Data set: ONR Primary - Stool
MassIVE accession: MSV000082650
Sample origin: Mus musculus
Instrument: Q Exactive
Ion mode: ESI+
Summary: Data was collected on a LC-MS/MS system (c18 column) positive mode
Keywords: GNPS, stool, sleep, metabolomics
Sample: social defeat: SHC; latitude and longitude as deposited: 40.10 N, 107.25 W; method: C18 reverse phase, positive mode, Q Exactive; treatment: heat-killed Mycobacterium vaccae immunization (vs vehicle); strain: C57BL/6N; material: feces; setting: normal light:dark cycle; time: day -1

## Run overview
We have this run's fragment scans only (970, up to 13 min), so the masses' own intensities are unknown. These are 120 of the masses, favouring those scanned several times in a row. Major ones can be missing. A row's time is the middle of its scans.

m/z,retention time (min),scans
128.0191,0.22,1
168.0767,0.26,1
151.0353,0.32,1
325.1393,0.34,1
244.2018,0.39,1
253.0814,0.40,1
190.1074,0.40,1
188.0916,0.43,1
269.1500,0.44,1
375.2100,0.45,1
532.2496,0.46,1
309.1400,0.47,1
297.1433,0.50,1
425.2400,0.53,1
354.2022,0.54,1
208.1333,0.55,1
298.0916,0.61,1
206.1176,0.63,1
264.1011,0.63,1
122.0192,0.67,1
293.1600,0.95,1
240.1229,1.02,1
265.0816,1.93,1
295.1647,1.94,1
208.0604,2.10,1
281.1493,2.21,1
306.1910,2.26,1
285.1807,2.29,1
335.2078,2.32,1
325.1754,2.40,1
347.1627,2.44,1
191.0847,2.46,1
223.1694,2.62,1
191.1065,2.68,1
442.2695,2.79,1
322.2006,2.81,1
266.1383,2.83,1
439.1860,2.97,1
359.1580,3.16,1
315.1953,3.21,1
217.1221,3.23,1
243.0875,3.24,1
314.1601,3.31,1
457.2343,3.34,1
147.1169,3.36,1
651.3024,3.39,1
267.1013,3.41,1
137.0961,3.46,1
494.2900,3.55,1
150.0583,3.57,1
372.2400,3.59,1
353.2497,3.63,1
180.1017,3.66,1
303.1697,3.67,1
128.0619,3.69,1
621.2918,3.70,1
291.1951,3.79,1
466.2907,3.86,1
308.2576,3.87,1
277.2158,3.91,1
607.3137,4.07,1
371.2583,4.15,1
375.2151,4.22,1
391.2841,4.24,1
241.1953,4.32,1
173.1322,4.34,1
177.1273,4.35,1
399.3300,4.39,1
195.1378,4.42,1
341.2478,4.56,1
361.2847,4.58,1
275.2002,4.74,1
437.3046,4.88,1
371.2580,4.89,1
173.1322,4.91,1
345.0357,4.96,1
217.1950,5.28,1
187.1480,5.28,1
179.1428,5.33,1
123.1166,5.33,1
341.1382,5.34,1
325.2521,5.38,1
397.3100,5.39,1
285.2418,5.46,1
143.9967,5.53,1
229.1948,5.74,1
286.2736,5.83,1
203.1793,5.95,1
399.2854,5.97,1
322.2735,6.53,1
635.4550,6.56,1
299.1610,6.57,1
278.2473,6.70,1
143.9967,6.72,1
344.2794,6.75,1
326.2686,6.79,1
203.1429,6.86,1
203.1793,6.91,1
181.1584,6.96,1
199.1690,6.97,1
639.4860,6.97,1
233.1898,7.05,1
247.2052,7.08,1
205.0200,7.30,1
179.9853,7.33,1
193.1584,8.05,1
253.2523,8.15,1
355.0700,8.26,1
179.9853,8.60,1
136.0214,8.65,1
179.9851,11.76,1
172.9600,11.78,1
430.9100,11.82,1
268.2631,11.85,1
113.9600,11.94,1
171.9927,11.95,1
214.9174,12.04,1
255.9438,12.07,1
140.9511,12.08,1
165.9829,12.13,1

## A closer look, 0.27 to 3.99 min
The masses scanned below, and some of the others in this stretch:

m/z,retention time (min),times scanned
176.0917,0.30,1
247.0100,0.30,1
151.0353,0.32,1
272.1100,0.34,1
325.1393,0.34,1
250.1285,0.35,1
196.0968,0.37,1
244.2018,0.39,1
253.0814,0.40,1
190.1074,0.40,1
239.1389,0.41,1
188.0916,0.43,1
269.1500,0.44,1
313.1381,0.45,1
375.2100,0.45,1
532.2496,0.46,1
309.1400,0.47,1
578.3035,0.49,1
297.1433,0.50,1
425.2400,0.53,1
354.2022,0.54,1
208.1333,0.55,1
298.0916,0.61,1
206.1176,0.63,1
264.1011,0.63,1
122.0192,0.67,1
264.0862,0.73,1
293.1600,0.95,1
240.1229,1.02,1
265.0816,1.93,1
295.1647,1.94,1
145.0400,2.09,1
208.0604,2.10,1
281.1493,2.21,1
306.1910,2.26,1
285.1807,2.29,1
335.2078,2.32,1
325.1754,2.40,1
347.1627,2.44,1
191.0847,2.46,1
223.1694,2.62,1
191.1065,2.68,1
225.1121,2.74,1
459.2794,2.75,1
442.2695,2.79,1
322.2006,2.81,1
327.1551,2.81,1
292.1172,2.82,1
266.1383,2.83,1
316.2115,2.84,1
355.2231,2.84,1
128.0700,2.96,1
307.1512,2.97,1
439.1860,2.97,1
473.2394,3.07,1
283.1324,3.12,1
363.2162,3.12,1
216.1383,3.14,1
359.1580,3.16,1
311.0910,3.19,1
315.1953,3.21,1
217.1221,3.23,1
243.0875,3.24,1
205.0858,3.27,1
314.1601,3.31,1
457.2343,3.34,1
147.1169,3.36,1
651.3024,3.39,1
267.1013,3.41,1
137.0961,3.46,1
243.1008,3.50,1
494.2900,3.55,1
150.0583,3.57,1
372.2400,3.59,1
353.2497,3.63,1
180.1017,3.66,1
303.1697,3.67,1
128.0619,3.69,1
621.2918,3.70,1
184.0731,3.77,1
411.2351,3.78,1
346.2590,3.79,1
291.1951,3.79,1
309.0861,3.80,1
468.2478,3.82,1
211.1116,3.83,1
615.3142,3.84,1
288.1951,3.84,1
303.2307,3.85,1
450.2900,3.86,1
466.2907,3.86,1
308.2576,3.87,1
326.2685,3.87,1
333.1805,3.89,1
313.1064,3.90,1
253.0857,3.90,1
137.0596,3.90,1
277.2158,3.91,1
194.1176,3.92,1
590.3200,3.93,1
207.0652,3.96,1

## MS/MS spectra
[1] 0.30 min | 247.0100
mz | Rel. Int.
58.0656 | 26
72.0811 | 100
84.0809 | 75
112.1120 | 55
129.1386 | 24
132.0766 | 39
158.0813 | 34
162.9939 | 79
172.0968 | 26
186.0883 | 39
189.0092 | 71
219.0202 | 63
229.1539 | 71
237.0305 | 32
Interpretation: Formula: undetermined. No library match.

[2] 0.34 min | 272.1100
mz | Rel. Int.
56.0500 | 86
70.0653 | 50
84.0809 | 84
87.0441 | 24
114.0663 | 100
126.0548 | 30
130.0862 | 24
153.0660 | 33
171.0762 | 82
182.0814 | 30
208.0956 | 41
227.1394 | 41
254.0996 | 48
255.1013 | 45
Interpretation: Precursor loses H2O to 254.0996. Fragments with one fitting formula: 153.0660 C7H9N2O2+, 130.0862 C6H12NO2+, 114.0663 C4H8N3O+, 87.0441 C4H7O2+, 84.0809 C5H10N+, 70.0653 C4H8N+, 56.0500 C3H6N+. Formula: undetermined. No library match.

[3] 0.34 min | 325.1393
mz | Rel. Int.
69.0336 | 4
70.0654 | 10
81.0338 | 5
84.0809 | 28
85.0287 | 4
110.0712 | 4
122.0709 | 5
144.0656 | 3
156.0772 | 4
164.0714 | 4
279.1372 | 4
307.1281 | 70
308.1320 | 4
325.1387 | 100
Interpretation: Tentative composition C15H21N2O6+. A better scan would help confirm this. Confidence 0.89.
Peak assignments: m/z 69.0336 C4H5O+; m/z 70.0654 C4H8N+; m/z 81.0338 C5H5O+; m/z 84.0809 C5H10N+; m/z 85.0287 C4H5O2+; m/z 144.0656 C6H10NO3+; m/z 164.0714 C9H10NO2+; m/z 307.1281 C15H19N2O5+; m/z 325.1387 C15H21N2O6+ (precursor)

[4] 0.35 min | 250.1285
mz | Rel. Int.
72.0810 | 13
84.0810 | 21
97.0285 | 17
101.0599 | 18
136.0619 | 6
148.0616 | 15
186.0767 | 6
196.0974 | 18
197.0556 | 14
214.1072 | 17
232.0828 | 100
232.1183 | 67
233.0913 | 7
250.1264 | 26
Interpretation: Tentative composition C10H20NO6+. Confidence 0.68.
Peak assignments: m/z 72.0810 C4H10N+; m/z 84.0810 C5H10N+; m/z 97.0285 C5H5O2+; m/z 101.0599 C5H9O2+; m/z 186.0767 C8H12NO4+; m/z 196.0974 C10H14NO3+; m/z 214.1072 C10H16NO4+; m/z 232.1183 C10H18NO5+; m/z 250.1264 C10H20NO6+ (precursor)

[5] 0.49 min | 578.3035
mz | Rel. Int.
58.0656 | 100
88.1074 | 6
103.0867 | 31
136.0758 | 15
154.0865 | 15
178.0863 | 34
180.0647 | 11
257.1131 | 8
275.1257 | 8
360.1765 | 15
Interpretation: Fragments with one fitting formula: 154.0865 C8H12NO2+, 136.0758 C8H10NO+, 103.0867 C4H11N2O+, 58.0656 C3H8N+. Formula: undetermined. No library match.

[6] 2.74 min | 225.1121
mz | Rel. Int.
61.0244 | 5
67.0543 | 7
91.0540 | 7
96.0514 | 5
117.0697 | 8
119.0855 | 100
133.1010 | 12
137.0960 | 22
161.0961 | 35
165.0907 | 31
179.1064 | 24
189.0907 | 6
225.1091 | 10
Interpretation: Likely formula C12H16O4 ([M+H]+, ion C12H17O4+). Confidence 0.70.
Peak assignments: m/z 67.0543 C5H7+; m/z 91.0540 C7H7+; m/z 117.0697 C9H9+; m/z 119.0855 C9H11+; m/z 133.1010 C10H13+; m/z 137.0960 C9H13O+; m/z 161.0961 C11H13O+; m/z 165.0907 C10H13O2+; m/z 179.1064 C11H15O2+; m/z 189.0907 C12H13O2+

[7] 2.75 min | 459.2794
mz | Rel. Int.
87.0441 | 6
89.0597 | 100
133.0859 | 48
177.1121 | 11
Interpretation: Best structure, with high confidence: decaethylene glycol, OCCOCCOCCOCCOCCOCCOCCOCCOCCOCCO (C20H42O11, [M+H]+). Confidence 0.92. Likely class: Organooxygen compounds.
Peak assignments: m/z 87.0441 C4H7O2+; m/z 89.0597 C4H9O2+ from *CCOCCO; m/z 133.0859 C6H13O3+ from *CCOCCOCCO; m/z 177.1121 C8H17O4+ from *CCOCCOCCOCCO
Structure candidates for C20H42O11 [M+H]+, most likely first: decaethylene glycol, OCCOCCOCCOCCOCCOCCOCCOCCOCCOCCO, p=0.92; not listed, p=0.08

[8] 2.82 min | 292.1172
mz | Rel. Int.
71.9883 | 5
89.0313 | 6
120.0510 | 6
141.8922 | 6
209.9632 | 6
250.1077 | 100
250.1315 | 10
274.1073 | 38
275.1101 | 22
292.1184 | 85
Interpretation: Ion formula C15H18NO5+; adduct and structure open. A better scan would help confirm this. Confidence 0.91.
Peak assignments: m/z 250.1077 C13H16NO4+; m/z 274.1073 C15H16NO4+; m/z 292.1184 C15H18NO5+ (precursor)

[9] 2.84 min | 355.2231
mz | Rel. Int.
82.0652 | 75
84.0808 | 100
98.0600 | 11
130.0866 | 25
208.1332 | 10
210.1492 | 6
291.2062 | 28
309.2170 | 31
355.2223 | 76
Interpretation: Formula only (level 4): C18H30N2O5, [M+H]+.
Peak assignments: m/z 82.0652 C5H8N+; m/z 84.0808 C5H10N+; m/z 98.0600 C5H8NO+; m/z 130.0866 C6H12NO2+; m/z 208.1332 C12H18NO2+; m/z 210.1492 C12H20NO2+; m/z 291.2062 C17H27N2O2+; m/z 309.2170 C17H29N2O3+; m/z 355.2223 C18H31N2O5+ (precursor)

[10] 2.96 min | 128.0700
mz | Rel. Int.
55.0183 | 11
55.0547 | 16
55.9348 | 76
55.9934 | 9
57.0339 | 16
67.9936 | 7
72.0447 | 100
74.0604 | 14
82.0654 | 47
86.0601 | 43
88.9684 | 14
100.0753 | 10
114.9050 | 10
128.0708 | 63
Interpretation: Precursor loses CO to 100.0753, C2H2O to 86.0601, CH2O2 to 82.0654. Fragments with one fitting formula: 86.0601 C4H8NO+, 82.0654 C5H8N+, 74.0604 C3H8NO+, 72.0447 C3H6NO+, 57.0339 C3H5O+, 55.0547 C4H7+, 55.0183 C3H3O+. Formula: undetermined. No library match.

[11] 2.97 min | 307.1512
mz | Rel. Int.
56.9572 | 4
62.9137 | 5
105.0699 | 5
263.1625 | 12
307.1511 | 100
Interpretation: Ion formula C15H24NaO5+; adduct and structure open. Confidence 0.98.
Peak assignments: m/z 105.0699 C8H9+; m/z 263.1625 C14H24NaO3+; m/z 307.1511 C15H24NaO5+ (precursor)

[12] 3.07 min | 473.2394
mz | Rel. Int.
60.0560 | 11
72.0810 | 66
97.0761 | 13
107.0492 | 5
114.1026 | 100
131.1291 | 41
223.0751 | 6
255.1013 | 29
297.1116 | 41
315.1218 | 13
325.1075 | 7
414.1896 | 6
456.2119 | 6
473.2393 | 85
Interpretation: Likely formula C24H32N4O6 ([M+H]+, ion C24H33N4O6+). Confidence 0.94.
Peak assignments: m/z 72.0810 C4H10N+; m/z 97.0761 C5H9N2+; m/z 107.0492 C7H7O+; m/z 114.1026 C5H12N3+; m/z 131.1291 C5H15N4+; m/z 223.0751 C15H11O2+; m/z 255.1013 C16H15O3+; m/z 297.1116 C18H17O4+; m/z 315.1218 C18H19O5+; m/z 325.1075 C19H17O5+; m/z 456.2119 C24H30N3O6+; m/z 473.2393 C24H33N4O6+ (precursor)

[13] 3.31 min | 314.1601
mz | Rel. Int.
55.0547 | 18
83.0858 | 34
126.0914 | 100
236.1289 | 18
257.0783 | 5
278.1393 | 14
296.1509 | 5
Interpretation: Ion formula C15H24NO6+; adduct and structure open. Confidence 0.97. Likely class: Carboxylic acids and derivatives.
Peak assignments: m/z 55.0547 C4H7+; m/z 83.0858 C6H11+; m/z 126.0914 C7H12NO+; m/z 236.1289 C13H18NO3+; m/z 278.1393 C15H20NO4+

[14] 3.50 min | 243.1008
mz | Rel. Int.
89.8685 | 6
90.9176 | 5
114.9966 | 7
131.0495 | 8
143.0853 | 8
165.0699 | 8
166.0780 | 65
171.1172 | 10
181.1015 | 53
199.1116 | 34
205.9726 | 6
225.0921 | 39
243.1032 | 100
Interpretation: Precursor loses CO2 to 199.1116. Fragments with one fitting formula: 171.1172 C13H15+, 143.0853 C11H11+. Formula: undetermined. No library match.

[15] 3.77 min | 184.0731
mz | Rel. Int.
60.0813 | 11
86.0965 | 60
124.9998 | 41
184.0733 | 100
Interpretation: Ion formula C5H15NO4P+; adduct and structure open. Confidence 1.00.
Peak assignments: m/z 60.0813 C3H10N+; m/z 86.0965 C5H12N+; m/z 124.9998 C2H6O4P+; m/z 184.0733 C5H15NO4P+ (precursor)

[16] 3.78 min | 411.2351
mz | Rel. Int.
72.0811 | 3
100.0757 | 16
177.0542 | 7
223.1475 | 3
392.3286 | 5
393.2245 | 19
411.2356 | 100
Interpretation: Tentative composition C20H36NaO7+. A better scan would help confirm this. Confidence 0.69.
Peak assignments: m/z 177.0542 C10H9O3+; m/z 223.1475 C17H19+; m/z 393.2245 C20H34NaO6+; m/z 411.2356 C20H36NaO7+ (precursor)

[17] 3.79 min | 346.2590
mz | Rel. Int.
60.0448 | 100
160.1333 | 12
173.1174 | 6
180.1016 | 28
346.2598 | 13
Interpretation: Tentative formulas, best first: C18H36NO5+, score 0.80. If C18H36NO5+: peaks explained: 180.1016 C10H14NO2+, 173.1174 C9H17O3+, 160.1333 C8H18NO2+, 60.0448 C2H6NO+. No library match.

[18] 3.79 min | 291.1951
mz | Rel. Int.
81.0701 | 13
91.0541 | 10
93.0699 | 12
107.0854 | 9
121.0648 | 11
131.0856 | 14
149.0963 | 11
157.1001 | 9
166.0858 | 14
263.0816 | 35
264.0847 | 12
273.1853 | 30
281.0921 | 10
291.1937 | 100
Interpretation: Precursor loses H2O to 273.1853. Fragments with one fitting formula: 149.0963 C10H13O+, 131.0856 C10H11+, 121.0648 C8H9O+, 107.0854 C8H11+, 93.0699 C7H9+, 91.0541 C7H7+, 81.0701 C6H9+. Formula: undetermined. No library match.

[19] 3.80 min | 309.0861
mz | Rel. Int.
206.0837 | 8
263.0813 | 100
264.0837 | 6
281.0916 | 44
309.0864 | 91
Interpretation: [M+H]+ of C17H12N2O4, probably Flazin, O=C(O)c1cc2c([nH]c3ccccc32)c(-c2ccc(CO)o2)n1. Confidence 0.76.
Peak assignments: m/z 263.0813 C16H11N2O2+; m/z 281.0916 C16H13N2O3+; m/z 309.0864 C17H13N2O4+ (precursor)
Structure candidates for C17H12N2O4 [M+H]+, most likely first: Flazin, O=C(O)c1cc2c([nH]c3ccccc32)c(-c2ccc(CO)o2)n1, p=0.76; not listed, p=0.24

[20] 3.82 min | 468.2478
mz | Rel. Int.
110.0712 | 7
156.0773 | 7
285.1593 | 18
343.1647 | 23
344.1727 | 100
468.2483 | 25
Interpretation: Fragments with one fitting formula: 110.0712 C5H8N3+. Tentative formulas, best first: C26H34N3O5+, score 0.15. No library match.

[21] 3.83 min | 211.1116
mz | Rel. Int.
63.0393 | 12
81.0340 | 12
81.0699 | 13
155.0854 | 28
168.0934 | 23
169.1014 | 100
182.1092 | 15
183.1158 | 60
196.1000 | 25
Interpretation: Ion formula C15H15O+; adduct and structure open. Confidence 1.00.
Peak assignments: m/z 81.0340 C5H5O+; m/z 81.0699 C6H9+; m/z 155.0854 C12H11+; m/z 168.0934 C13H12+•; m/z 169.1014 C13H13+; m/z 182.1092 C14H14+•

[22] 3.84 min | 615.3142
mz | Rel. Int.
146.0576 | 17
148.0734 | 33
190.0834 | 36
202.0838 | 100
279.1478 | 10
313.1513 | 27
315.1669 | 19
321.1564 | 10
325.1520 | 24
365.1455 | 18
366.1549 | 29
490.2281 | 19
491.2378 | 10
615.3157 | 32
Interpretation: Tentatively Urobilinogen, CCC1=C(C)C(Cc2[nH]c(Cc3[nH]c(CC4NC(=O)C(C)=C4CC)c(C)c3CCC(=O)O)c(CCC(=O)O)c2C)NC1=O (C33H44N4O6, [M+Na]+). Confidence 0.64. Likely class: Tetrapyrroles and derivatives.
Peak assignments: m/z 146.0576 C7H9NNaO+; m/z 148.0734 C7H11NNaO+; m/z 190.0834 C9H13NNaO2+; m/z 202.0838 C10H13NNaO2+; m/z 279.1478 C16H20N2NaO+; m/z 365.1455 C16H21N4O6+; m/z 491.2378 C26H34N3NaO5+•; m/z 615.3157 C33H44N4NaO6+ (precursor)
Structure candidates for C33H44N4O6 [M+Na]+, most likely first: Urobilinogen, CCC1=C(C)C(Cc2[nH]c(Cc3[nH]c(CC4NC(=O)C(C)=C4CC)c(C)c3CCC(=O)O)c(CCC(=O)O)c2C)NC1=O, p=0.64; CCC1=C(C)C(Cc2[nH]c(Cc3[nH]c(CC4NC(=O)C(CC)=C4C)c(C)c3CCC(=O)O)c(CCC(=O)O)c2C)NC1=O, p=0.04; not listed, p=0.32

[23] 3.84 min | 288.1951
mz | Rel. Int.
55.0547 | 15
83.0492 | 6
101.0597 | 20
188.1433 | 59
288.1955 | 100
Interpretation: Tentative composition C18H26NO2+. Another ion of the same compound would help confirm this. Confidence 0.66.
Peak assignments: m/z 55.0547 C4H7+; m/z 83.0492 C5H7O+; m/z 101.0597 C5H9O2+; m/z 188.1433 C13H18N+; m/z 288.1955 C18H26NO2+ (precursor)

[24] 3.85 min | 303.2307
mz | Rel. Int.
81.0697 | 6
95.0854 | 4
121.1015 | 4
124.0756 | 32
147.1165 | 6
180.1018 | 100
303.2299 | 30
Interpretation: Tentative composition C20H31O2+. A better scan would help confirm this. Some main peaks are unassigned, so the spectrum may be mixed.

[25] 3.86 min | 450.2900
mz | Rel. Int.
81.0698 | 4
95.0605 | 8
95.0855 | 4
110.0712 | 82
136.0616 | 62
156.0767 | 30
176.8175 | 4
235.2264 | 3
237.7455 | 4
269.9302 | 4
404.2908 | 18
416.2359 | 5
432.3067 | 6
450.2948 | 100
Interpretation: Fragments with one fitting formula: 156.0767 C6H10N3O2+, 136.0616 C5H6N5+, 110.0712 C5H8N3+, 95.0605 C5H7N2+, 81.0698 C6H9+. Formula: undetermined. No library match.

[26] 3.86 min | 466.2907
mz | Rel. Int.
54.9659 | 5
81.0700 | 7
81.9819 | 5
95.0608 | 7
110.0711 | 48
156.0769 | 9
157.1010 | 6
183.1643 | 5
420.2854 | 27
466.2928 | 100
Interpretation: Precursor loses CH2O2 to 420.2854. Tentative formulas, best first: C24H40N3O6+, score 0.89. Top candidate: [M+H]+ of C24H39N3O6. If C24H40N3O6+: fragments: 420.2854 C23H38N3O4+, 157.1010 C12H13+, 156.0769 C6H10N3O2+, 110.0711 C5H8N3+, 95.0608 C5H7N2+, 81.0700 C6H9+. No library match.

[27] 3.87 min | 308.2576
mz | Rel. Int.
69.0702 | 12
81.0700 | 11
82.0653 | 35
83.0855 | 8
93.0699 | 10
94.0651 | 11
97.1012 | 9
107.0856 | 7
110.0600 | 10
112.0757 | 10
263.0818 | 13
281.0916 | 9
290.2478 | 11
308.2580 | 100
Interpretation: Ion formula C19H34NO2+; adduct and structure open. A better scan would help confirm this. Confidence 0.91.
Peak assignments: m/z 69.0702 C5H9+; m/z 81.0700 C6H9+; m/z 82.0653 C5H8N+; m/z 83.0855 C6H11+; m/z 93.0699 C7H9+; m/z 94.0651 C6H8N+; m/z 97.1012 C7H13+; m/z 107.0856 C8H11+; m/z 110.0600 C6H8NO+; m/z 112.0757 C6H10NO+; m/z 290.2478 C19H32NO+; m/z 308.2580 C19H34NO2+ (precursor)
Structure candidates for C19H33NO2 [M+H]+, most likely first: CCC=C(C)C(O)CC(C)C=C1CN2CCCC2C(C)(O)C1, p=0.13; 3-methyl-4-tridecyl-1H-pyrrole-2-carboxylic acid, CCCCCCCCCCCCCc1c[nH]c(C(=O)O)c1C, p=0.07; COC(C(C)C(C)C(O)C1=CCC(C)C=C1)C1CCCN1C, p=0.06; not listed, p=0.74

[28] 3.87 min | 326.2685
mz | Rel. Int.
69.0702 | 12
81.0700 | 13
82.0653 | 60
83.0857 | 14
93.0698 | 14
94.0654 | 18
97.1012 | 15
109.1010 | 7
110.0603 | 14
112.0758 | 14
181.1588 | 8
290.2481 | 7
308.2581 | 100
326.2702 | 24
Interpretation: Ion formula C19H36NO3+; adduct and structure open. Confidence 0.99.
Peak assignments: m/z 69.0702 C5H9+; m/z 81.0700 C6H9+; m/z 82.0653 C5H8N+; m/z 83.0857 C6H11+; m/z 93.0698 C7H9+; m/z 94.0654 C6H8N+; m/z 97.1012 C7H13+; m/z 109.1010 C8H13+; m/z 110.0603 C6H8NO+; m/z 112.0758 C6H10NO+; m/z 181.1588 C12H21O+; m/z 290.2481 C19H32NO+; m/z 308.2581 C19H34NO2+; m/z 326.2702 C19H36NO3+ (precursor)

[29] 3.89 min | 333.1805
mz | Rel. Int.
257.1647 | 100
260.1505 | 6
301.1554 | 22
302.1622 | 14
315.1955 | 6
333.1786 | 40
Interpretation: Tentative composition C18H25N2O4+. Confidence 0.77.
Peak assignments: m/z 257.1647 C16H21N2O+; m/z 301.1554 C17H21N2O3+; m/z 302.1622 C17H22N2O3+•; m/z 333.1786 C18H25N2O4+ (precursor)

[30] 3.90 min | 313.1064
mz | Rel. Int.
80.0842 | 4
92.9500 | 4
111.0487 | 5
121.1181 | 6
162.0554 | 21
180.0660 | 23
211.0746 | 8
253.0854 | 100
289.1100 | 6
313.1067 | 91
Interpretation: Ion formula C18H17O5+; adduct and structure open. A better scan would help confirm this. Confidence 0.96.
Peak assignments: m/z 211.0746 C14H11O2+; m/z 253.0854 C16H13O3+; m/z 313.1067 C18H17O5+ (precursor)

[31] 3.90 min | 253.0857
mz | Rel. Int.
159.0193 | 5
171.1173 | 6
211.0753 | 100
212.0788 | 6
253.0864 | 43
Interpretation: Tentative composition C16H13O3+. Confidence 0.90.
Peak assignments: m/z 211.0753 C14H11O2+; m/z 253.0864 C16H13O3+ (precursor)
Structure candidates, most likely first: (9-oxo-10H-anthracen-2-yl) acetate, CC(=O)Oc1ccc2c(c1)C(=O)c1ccccc1C2 as [M+H]+, p=0.11; 1-(7-acetyldibenzofuran-3-yl)ethanone, CC(=O)c1ccc2c(c1)oc1cc(C(C)=O)ccc12 as [M+H]+, p=0.04; (4-acetyloxy-3-phenylphenyl) acetate, CC(=O)Oc1ccc(OC(C)=O)c(-c2ccccc2)c1 as [M+H-H2O]+, p=0.04; (3-phenyl-1-benzofuran-5-yl) acetate, CC(=O)Oc1ccc2occ(-c3ccccc3)c2c1 as [M+H]+, p=0.04; not listed, p=0.77

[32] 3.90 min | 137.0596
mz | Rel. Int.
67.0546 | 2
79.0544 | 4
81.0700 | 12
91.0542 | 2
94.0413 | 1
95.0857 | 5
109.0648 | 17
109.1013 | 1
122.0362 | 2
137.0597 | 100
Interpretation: Ion formula C8H9O2+; adduct and structure open. Confidence 1.00.
Peak assignments: m/z 67.0546 C5H7+; m/z 79.0544 C6H7+; m/z 81.0700 C6H9+; m/z 91.0542 C7H7+; m/z 109.0648 C7H9O+; m/z 122.0362 C7H6O2+•; m/z 137.0597 C8H9O2+ (precursor)

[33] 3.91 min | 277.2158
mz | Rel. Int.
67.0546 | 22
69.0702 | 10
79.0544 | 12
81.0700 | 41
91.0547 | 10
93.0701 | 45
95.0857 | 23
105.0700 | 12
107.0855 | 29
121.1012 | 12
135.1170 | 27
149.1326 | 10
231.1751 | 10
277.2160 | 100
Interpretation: Ion formula C18H29O2+; adduct and structure open. Confidence 1.00.
Peak assignments: m/z 67.0546 C5H7+; m/z 69.0702 C5H9+; m/z 79.0544 C6H7+; m/z 81.0700 C6H9+; m/z 91.0547 C7H7+; m/z 93.0701 C7H9+; m/z 95.0857 C7H11+; m/z 105.0700 C8H9+; m/z 107.0855 C8H11+; m/z 121.1012 C9H13+; m/z 135.1170 C10H15+; m/z 149.1326 C11H17+; m/z 231.1751 C16H23O+; m/z 277.2160 C18H29O2+ (precursor)

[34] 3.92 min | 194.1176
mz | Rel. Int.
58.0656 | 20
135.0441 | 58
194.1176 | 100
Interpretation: Tentatively (4-carboxyphenyl)methyl-trimethylazanium, C[N+](C)(C)Cc1ccc(C(=O)O)cc1 (C11H16NO2, [M]+). Confidence 0.58.
Peak assignments: m/z 58.0656 C3H8N+; m/z 135.0441 C8H7O2+; m/z 194.1176 C11H16NO2+ (precursor)
Structure candidates for C11H16NO2 [M]+, most likely first: (4-carboxyphenyl)methyl-trimethylazanium, C[N+](C)(C)Cc1ccc(C(=O)O)cc1, p=0.58; (3-carboxyphenyl)methyl-trimethylazanium, C[N+](C)(C)Cc1cccc(C(=O)O)c1, p=0.06; not listed, p=0.36

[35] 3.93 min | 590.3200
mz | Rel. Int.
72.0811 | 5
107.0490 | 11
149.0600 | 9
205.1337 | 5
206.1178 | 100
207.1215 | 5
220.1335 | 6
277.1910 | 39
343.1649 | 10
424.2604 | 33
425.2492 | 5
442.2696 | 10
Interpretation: Fragments with one fitting formula: 107.0490 C7H7O+, 72.0811 C4H10N+. Formula: undetermined. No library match.

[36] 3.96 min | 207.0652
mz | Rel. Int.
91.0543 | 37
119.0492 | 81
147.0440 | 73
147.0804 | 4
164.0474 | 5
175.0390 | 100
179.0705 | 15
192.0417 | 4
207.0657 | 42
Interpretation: [M+H-H2O]+, C11H12O5, COc1cc(C=CC(=O)O)cc(OC)c1O, Sinapic acid [level 2].
Peak assignments: m/z 91.0543 C7H7+ benzyl/tropylium; m/z 119.0492 C8H7O+; m/z 147.0440 C9H7O2+ coumaroyl acylium; m/z 175.0390 C10H7O3+; m/z 179.0705 C10H11O3+; m/z 207.0657 C11H11O4+ (precursor)

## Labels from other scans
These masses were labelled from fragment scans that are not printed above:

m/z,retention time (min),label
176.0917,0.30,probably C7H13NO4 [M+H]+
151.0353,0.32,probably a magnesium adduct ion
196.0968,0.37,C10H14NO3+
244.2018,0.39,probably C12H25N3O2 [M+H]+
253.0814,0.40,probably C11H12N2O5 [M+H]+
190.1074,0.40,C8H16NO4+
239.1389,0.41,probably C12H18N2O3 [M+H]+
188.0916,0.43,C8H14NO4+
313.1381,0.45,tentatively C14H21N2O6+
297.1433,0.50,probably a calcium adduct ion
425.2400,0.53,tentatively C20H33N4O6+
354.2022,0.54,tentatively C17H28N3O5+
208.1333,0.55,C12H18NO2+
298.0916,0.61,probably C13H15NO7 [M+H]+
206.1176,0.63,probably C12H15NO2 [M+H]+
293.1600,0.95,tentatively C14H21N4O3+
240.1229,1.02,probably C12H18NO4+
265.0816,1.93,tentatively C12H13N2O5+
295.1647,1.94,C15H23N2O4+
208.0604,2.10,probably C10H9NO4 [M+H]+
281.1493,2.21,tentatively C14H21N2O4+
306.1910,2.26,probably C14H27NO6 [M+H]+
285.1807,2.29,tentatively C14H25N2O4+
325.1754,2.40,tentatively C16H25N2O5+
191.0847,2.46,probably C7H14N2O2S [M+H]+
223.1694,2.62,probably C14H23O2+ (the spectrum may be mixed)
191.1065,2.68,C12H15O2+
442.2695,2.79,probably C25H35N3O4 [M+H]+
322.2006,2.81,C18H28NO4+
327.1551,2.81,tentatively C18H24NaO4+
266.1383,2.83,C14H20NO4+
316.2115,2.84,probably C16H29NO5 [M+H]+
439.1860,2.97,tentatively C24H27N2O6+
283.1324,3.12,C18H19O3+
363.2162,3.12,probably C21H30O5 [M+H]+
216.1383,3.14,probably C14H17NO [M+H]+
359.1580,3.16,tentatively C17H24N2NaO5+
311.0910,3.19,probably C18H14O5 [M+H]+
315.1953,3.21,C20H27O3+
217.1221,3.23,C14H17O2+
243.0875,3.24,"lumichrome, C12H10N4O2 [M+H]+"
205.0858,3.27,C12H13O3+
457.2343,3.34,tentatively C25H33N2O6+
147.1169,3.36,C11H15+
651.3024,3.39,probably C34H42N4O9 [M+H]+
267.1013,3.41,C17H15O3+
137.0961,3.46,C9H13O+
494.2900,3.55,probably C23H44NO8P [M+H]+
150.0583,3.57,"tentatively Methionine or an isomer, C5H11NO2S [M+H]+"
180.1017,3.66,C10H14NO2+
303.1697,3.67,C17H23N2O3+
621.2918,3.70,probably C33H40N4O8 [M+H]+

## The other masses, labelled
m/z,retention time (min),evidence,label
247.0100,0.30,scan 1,unknown
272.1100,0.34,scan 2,unknown
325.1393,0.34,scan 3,tentatively C15H21N2O6+
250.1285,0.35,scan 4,tentatively C10H20NO6+
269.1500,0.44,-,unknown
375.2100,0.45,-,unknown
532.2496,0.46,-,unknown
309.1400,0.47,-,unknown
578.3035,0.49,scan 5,unknown
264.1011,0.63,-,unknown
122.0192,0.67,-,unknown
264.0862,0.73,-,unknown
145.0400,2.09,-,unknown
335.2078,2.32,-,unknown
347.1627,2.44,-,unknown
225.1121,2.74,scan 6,probably C12H16O4 [M+H]+
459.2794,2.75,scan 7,"decaethylene glycol, C20H42O11 [M+H]+, usually a lab contaminant"
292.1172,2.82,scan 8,probably C15H18NO5+
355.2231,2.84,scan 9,probably C18H30N2O5 [M+H]+
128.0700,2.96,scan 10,unknown
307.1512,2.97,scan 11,C15H24NaO5+
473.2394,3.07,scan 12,probably C24H32N4O6 [M+H]+
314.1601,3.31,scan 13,C15H24NO6+
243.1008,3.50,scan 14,unknown
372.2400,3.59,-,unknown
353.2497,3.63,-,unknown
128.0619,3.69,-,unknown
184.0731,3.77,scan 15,C5H15NO4P+
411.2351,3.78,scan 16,tentatively C20H36NaO7+
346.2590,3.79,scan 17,unknown
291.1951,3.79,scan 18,unknown
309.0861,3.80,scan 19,"likely Flazin, C17H12N2O4 [M+H]+"
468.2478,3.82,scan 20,unknown
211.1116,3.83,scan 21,C15H15O+
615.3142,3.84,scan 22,"tentatively Urobilinogen, C33H44N4O6 [M+Na]+"
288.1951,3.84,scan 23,tentatively C18H26NO2+
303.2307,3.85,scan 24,tentatively C20H31O2+ (the spectrum may be mixed)
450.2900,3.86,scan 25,unknown
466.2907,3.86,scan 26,unknown
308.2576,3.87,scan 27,probably C19H34NO2+
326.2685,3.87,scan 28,C19H36NO3+
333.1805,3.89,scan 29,tentatively C18H25N2O4+
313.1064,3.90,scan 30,probably C18H17O5+
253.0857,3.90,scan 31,tentatively C16H13O3+
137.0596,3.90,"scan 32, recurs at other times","C8H9O2+ (perhaps background, or a peak's tail)"
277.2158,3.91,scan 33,C18H29O2+
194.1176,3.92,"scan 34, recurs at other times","tentatively (4-carboxyphenyl)methyl-trimethylazanium, C11H16NO2 [M]+, usually a lab contaminant (perhaps background, or a peak's tail)"
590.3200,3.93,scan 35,unknown
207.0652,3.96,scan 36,"putatively Sinapic acid, C11H12O5 [M+H-H2O]+"